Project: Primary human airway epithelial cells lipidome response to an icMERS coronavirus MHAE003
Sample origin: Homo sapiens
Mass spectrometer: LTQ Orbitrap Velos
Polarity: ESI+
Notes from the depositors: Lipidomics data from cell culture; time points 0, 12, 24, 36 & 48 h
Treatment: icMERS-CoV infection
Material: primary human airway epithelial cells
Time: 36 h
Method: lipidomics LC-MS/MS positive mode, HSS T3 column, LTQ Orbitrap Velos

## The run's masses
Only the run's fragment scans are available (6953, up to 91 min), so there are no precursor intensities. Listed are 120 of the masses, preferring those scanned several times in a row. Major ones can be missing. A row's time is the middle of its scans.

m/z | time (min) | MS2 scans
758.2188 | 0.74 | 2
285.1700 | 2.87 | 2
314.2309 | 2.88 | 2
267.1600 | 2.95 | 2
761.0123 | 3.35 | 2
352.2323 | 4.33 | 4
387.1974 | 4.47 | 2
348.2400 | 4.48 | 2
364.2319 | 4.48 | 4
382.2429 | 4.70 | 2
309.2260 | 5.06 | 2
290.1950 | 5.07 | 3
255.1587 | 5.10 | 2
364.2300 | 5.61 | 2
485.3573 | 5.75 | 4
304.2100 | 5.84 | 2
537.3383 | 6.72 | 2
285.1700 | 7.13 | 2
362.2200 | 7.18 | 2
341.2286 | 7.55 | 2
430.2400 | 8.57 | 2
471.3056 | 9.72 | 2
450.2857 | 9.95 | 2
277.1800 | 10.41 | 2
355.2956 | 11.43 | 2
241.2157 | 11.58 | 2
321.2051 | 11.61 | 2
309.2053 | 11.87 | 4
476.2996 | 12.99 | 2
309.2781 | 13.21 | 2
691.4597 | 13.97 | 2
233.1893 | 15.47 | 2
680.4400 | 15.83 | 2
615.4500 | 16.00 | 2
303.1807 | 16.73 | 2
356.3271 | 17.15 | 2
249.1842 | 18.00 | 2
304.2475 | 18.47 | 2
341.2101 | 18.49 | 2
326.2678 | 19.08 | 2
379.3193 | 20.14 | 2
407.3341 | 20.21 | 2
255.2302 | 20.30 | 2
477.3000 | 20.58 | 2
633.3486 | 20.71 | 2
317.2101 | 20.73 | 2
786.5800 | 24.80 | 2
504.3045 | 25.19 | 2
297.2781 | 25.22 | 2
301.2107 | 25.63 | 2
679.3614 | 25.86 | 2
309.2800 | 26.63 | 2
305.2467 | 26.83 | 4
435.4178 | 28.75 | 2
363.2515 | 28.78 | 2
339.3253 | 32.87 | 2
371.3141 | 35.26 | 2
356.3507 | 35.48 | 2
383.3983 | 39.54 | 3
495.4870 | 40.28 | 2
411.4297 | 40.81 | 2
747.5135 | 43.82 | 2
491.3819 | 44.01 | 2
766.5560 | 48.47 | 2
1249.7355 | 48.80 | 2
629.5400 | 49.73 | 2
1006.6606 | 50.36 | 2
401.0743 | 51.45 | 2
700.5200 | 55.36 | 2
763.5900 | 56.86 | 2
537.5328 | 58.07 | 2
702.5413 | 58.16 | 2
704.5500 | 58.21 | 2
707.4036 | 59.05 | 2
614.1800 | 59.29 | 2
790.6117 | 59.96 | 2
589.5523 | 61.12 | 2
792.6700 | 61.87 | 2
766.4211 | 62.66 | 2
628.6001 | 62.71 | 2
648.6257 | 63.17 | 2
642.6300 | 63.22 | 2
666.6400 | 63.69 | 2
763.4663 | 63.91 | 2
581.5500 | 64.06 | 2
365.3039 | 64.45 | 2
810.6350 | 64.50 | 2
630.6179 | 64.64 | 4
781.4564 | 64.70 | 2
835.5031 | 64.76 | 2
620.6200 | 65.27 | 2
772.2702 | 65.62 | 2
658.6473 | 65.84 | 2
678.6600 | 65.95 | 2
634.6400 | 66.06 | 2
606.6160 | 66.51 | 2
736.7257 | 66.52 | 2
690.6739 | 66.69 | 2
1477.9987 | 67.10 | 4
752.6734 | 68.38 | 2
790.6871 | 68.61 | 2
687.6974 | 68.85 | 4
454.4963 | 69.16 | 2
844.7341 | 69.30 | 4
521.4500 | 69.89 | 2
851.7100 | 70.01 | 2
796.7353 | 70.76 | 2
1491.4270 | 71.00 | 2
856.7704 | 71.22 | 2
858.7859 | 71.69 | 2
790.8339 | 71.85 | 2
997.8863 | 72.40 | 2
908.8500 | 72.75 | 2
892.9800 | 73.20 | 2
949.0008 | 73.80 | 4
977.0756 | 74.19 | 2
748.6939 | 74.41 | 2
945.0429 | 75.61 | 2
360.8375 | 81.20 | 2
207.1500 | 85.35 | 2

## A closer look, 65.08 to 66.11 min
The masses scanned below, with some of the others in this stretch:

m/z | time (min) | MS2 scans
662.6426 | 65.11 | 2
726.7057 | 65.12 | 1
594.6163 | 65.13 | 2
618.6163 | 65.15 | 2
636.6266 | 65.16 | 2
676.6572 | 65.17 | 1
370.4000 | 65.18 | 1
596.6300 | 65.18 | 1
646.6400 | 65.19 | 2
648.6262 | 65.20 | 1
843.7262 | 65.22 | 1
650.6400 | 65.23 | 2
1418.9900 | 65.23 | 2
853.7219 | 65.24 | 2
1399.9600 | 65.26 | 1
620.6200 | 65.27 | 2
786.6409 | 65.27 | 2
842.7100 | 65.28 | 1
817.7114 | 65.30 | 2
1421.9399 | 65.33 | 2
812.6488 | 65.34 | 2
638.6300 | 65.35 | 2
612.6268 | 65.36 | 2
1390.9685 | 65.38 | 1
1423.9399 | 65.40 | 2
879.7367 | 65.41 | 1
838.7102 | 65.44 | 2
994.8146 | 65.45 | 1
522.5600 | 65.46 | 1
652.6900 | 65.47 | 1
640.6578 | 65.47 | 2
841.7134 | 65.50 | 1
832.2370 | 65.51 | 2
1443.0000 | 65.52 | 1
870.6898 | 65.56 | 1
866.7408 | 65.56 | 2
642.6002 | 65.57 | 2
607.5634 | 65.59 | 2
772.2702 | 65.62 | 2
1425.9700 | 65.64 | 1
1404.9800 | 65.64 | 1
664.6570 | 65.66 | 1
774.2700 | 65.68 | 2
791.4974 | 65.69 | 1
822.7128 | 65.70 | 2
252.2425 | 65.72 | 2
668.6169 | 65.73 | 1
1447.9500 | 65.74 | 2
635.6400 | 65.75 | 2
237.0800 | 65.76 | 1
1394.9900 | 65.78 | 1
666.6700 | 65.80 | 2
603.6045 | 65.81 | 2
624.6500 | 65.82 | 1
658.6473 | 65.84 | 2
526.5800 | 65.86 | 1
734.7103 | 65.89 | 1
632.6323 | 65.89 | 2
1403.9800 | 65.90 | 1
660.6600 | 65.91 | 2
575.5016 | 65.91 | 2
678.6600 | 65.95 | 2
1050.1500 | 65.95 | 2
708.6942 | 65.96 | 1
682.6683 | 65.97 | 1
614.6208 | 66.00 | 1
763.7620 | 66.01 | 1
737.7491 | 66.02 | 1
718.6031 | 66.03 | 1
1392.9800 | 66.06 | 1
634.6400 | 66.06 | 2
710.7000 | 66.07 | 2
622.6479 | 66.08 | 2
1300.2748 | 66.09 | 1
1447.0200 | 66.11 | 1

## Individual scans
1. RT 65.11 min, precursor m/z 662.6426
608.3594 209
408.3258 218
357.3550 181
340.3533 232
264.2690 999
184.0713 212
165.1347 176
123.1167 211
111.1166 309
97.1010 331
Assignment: Best ion formula, uncertain: C43H84NO3+.

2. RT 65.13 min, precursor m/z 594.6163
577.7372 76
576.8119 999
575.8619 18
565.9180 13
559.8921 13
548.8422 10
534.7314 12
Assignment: Composition C39H80NO2+; not identified further. This scan alone may not settle the call. Some main peaks are unassigned, so the spectrum may be mixed.

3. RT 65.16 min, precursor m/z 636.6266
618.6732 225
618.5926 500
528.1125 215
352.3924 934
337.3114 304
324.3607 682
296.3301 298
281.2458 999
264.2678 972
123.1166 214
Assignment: Tentatively the lipid Cer 41:1;O2 (C41H81NO3, [M+H]+).
Annotated peaks: 123.1166 C9H15+; 264.2678 C18H34N+; 281.2458 C18H33O2+; 296.3301 C20H42N+; 324.3607 C22H46N+; 352.3924 C24H50N+

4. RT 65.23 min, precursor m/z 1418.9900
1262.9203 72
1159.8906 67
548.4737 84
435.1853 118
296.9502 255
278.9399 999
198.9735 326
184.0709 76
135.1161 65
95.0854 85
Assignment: Small ions: 135.1161 C10H15+, 95.0854 C7H11+.

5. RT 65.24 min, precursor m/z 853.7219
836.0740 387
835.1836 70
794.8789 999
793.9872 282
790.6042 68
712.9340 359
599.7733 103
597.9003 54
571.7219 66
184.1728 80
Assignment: Best ion formula, uncertain: C50H97N2O8+. This ion alone may not settle the call. Some main peaks are unassigned, so the spectrum may be mixed.

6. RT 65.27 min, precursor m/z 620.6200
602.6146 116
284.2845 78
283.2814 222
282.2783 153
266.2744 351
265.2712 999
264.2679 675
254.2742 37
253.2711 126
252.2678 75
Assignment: Best ion formula, uncertain: C41H80NO2+. The selected precursor is its M+2 isotope peak.

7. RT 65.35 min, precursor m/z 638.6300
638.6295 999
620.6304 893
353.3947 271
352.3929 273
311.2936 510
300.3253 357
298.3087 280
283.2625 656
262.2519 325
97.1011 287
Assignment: Small ions: 97.1011 C7H13+.

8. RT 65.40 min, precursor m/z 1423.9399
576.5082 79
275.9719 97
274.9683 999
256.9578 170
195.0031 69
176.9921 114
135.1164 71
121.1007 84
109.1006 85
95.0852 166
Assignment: Small ions: 135.1164 C10H15+, 121.1007 C9H13+, 109.1006 C8H13+, 95.0852 C7H11+.

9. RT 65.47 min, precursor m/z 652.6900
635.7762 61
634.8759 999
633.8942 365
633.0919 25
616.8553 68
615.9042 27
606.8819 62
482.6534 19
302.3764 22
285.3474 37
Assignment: Likely inorganic or metal-containing ion.

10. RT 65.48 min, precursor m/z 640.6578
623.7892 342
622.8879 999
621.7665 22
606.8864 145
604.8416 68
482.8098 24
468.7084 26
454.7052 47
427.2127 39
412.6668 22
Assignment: Likely inorganic or metal-containing ion.

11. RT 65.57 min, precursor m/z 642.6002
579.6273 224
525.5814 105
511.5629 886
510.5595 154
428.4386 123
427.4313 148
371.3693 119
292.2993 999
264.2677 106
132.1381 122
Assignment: Likely the lipid Cer 39:0;O4 (C39H79NO5, [M+H]+).

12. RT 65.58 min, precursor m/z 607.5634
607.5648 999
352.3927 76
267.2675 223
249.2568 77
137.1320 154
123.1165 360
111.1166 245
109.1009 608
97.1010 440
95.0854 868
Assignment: Composition C39H75O4+; not identified further. Likely class: Glycerolipids.
Annotated peaks: 95.0854 C7H11+; 97.1010 C7H13+; 109.1009 C8H13+; 111.1166 C8H15+; 123.1165 C9H15+; 137.1320 C10H17+; 249.2568 C18H33+; 267.2675 C18H35O+; 607.5648 C39H75O4+ precursor

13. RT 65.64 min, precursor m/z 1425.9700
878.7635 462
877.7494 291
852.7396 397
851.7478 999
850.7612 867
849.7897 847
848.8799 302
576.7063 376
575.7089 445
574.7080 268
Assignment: Best ion formula, uncertain: C77H144NaO17P2+. This scan alone may not settle the call. Some main peaks are unassigned, so the spectrum may be mixed.

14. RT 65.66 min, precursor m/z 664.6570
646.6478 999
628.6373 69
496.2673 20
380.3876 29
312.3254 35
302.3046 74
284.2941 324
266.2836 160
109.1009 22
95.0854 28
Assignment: Tentatively the lipid Cer 43:1;O2 (C43H85NO3, [M+H]+).
Annotated peaks: 266.2836 C18H36N+; 284.2941 C18H38NO+; 302.3046 C18H40NO2+; 628.6373 C43H82NO+ (2 H2O lost); 646.6478 C43H84NO2+ (H2O lost)

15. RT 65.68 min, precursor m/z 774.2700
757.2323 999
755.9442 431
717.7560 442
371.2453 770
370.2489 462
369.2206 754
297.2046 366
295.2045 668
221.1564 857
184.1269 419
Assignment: Likely siloxane background ion. This scan alone may not settle the call.

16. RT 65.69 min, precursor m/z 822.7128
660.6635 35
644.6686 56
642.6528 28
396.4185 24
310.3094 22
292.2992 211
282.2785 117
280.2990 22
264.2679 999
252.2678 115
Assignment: Tentatively the lipid HexCer 44:1;O2 (C50H97NO8, [M+H-H2O]+).
Annotated peaks: 252.2678 C17H34N+; 264.2679 C18H34N+; 282.2785 C18H36NO+; 292.2992 C20H38N+; 644.6686 C44H86NO+

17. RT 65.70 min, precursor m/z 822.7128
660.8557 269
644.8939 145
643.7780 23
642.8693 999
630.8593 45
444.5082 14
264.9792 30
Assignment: Composition C50H96NO7+; not identified further. This scan alone may not settle the call. Some main peaks are unassigned, so the spectrum may be mixed.

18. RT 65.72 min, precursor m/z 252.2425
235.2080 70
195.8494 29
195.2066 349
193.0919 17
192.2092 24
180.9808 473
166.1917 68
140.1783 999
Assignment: Composition C15H30N3+; not identified further. This scan alone may not settle the call. Some main peaks are unassigned, so the spectrum may be mixed.

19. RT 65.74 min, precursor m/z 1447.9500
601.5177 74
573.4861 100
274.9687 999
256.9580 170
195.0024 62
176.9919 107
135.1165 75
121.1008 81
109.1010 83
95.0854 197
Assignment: Best ion formula, uncertain: C79H142NaO17P2+.
Annotated peaks: 95.0854 C7H11+; 109.1010 C8H13+; 121.1008 C9H13+; 135.1165 C10H15+; 176.9919 C3H7NaO5P+; 195.0024 C3H9NaO6P+; 256.9580 C3H8NaO8P2+; 274.9687 C3H10NaO9P2+

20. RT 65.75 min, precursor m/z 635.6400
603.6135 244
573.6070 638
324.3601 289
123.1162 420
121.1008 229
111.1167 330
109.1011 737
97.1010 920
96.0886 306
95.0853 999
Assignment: Formula candidates: C41H83N2O2+, score 0.12. Mass differences fit CH4O to 603.6135. Small ions: 123.1162 C9H15+, 121.1008 C9H13+, 111.1167 C8H15+, 109.1011 C8H13+, 97.1010 C7H13+, 95.0853 C7H11+.

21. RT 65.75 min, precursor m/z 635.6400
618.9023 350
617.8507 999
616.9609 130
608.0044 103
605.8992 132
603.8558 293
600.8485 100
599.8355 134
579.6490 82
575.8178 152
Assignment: Likely inorganic or metal-containing ion.

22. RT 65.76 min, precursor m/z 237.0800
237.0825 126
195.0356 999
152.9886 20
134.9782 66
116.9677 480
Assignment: Likely inorganic or metal-containing ion.

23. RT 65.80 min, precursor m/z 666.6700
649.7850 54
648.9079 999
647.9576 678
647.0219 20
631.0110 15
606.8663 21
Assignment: Likely inorganic or metal-containing ion.

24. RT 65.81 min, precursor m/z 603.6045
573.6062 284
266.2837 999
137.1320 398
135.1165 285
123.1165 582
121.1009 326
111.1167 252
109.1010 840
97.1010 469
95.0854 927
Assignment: Small ions: 137.1320 C10H17+, 135.1165 C10H15+, 123.1165 C9H15+, 121.1009 C9H13+, 111.1167 C8H15+, 109.1010 C8H13+, 97.1010 C7H13+, 95.0854 C7H11+.

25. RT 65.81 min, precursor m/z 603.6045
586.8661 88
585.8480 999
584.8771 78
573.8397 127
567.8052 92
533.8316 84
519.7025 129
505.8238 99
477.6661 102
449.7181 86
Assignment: Likely inorganic or metal-containing ion.

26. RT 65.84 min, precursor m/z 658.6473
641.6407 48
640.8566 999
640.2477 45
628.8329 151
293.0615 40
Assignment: Composition C44H84NO2+; not identified further. This scan alone may not settle the call. Some main peaks are unassigned, so the spectrum may be mixed.

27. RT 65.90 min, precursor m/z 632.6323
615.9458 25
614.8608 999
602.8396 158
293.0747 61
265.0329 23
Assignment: Composition C42H82NO2+; not identified further. This scan alone may not settle the call. Some main peaks are unassigned, so the spectrum may be mixed.

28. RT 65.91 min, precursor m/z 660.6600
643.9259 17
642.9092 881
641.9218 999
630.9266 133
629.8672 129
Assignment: Likely inorganic or metal-containing ion.

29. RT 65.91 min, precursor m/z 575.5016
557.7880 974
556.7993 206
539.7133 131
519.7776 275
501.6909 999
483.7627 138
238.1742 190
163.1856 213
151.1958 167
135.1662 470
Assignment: Likely inorganic or metal-containing ion.

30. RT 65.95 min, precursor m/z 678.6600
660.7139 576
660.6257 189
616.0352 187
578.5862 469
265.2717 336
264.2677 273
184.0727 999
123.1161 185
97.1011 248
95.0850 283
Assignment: Small ions: 123.1161 C9H15+, 97.1011 C7H13+, 95.0850 C7H11+.

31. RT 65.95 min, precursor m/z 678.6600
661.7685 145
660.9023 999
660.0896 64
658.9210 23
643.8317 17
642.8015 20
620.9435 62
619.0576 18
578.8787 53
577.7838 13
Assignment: Likely inorganic or metal-containing ion.

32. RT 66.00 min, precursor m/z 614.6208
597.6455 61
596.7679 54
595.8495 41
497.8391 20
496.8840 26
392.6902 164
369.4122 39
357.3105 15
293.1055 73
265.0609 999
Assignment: Best ion formula, uncertain: C42H80NO+. This ion alone may not settle the call.

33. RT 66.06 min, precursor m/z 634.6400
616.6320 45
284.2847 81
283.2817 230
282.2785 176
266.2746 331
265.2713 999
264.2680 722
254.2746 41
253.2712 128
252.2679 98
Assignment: Best ion formula, uncertain: C42H82NO2+. The selected precursor is its M+2 isotope peak.

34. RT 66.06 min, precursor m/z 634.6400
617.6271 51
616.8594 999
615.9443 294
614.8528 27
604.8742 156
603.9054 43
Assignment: Likely inorganic or metal-containing ion.

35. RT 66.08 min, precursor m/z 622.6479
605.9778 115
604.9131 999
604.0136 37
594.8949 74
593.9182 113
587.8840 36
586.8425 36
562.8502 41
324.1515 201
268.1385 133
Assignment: Best ion formula, uncertain: C41H84NO2+. This scan alone may not settle the call.

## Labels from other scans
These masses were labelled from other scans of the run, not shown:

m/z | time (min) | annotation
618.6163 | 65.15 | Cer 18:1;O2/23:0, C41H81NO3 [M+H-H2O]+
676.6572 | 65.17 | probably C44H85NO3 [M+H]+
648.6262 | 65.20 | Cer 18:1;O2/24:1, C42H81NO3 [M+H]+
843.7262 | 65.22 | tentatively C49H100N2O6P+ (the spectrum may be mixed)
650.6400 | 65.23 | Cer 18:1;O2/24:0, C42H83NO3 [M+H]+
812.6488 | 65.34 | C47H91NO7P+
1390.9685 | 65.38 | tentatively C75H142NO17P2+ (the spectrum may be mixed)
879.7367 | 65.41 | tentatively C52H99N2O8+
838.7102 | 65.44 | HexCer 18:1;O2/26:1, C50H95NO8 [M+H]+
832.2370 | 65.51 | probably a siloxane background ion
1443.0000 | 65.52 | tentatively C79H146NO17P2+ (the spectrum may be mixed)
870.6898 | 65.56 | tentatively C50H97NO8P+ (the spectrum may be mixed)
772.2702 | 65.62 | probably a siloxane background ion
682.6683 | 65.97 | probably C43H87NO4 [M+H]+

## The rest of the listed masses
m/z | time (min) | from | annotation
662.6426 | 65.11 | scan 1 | tentatively C43H84NO3+
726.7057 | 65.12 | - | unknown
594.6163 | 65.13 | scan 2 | probably C39H80NO2+ (the spectrum may be mixed)
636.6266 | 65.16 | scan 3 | tentatively Cer 41:1;O2, C41H81NO3 [M+H]+
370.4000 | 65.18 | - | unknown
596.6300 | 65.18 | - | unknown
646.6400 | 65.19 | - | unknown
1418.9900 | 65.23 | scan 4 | unknown
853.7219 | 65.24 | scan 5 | tentatively C50H97N2O8+ (the spectrum may be mixed)
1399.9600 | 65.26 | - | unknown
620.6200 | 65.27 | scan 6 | perhaps an isotope peak of C41H80NO2+
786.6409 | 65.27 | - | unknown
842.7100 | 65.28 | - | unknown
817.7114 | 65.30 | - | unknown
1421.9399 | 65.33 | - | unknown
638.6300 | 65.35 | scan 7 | unknown
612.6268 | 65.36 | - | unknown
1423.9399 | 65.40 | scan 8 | unknown
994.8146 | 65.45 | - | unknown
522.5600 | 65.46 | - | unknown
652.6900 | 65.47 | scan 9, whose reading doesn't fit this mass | unknown
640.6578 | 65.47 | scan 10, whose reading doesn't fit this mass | unknown
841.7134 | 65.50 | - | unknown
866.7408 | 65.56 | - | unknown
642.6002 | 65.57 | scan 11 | likely Cer 39:0;O4, C39H79NO5 [M+H]+
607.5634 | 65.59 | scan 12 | C39H75O4+
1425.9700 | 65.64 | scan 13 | tentatively C77H144NaO17P2+ (the spectrum may be mixed)
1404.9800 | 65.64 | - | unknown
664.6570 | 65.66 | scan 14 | tentatively Cer 43:1;O2, C43H85NO3 [M+H]+
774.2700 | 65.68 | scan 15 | probably a siloxane background ion
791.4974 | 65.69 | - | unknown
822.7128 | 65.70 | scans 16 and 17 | tentatively HexCer 44:1;O2, C50H97NO8 [M+H-H2O]+
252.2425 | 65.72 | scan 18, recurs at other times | probably C15H30N3+ (the spectrum may be mixed) (perhaps background, or a peak's tail)
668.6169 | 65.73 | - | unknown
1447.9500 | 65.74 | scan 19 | tentatively C79H142NaO17P2+
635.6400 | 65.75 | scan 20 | unknown
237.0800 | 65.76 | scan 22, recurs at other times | probably an inorganic or metal-containing ion (perhaps background, or a peak's tail)
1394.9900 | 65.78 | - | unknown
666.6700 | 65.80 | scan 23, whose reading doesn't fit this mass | unknown
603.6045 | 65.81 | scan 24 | unknown
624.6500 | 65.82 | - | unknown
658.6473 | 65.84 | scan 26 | probably C44H84NO2+ (the spectrum may be mixed)
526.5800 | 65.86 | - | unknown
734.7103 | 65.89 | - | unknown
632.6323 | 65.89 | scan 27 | probably C42H82NO2+ (the spectrum may be mixed)
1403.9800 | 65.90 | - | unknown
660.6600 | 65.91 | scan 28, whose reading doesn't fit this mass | unknown
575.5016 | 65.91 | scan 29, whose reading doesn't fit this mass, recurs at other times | unknown (perhaps background, or a peak's tail)
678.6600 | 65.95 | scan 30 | unknown
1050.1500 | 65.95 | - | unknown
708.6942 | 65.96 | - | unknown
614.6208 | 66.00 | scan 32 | tentatively C42H80NO+
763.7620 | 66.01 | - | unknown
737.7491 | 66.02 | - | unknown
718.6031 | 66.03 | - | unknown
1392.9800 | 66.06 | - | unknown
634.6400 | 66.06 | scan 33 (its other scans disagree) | perhaps an isotope peak of C42H82NO2+
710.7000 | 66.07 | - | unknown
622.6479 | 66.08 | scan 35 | tentatively C41H84NO2+
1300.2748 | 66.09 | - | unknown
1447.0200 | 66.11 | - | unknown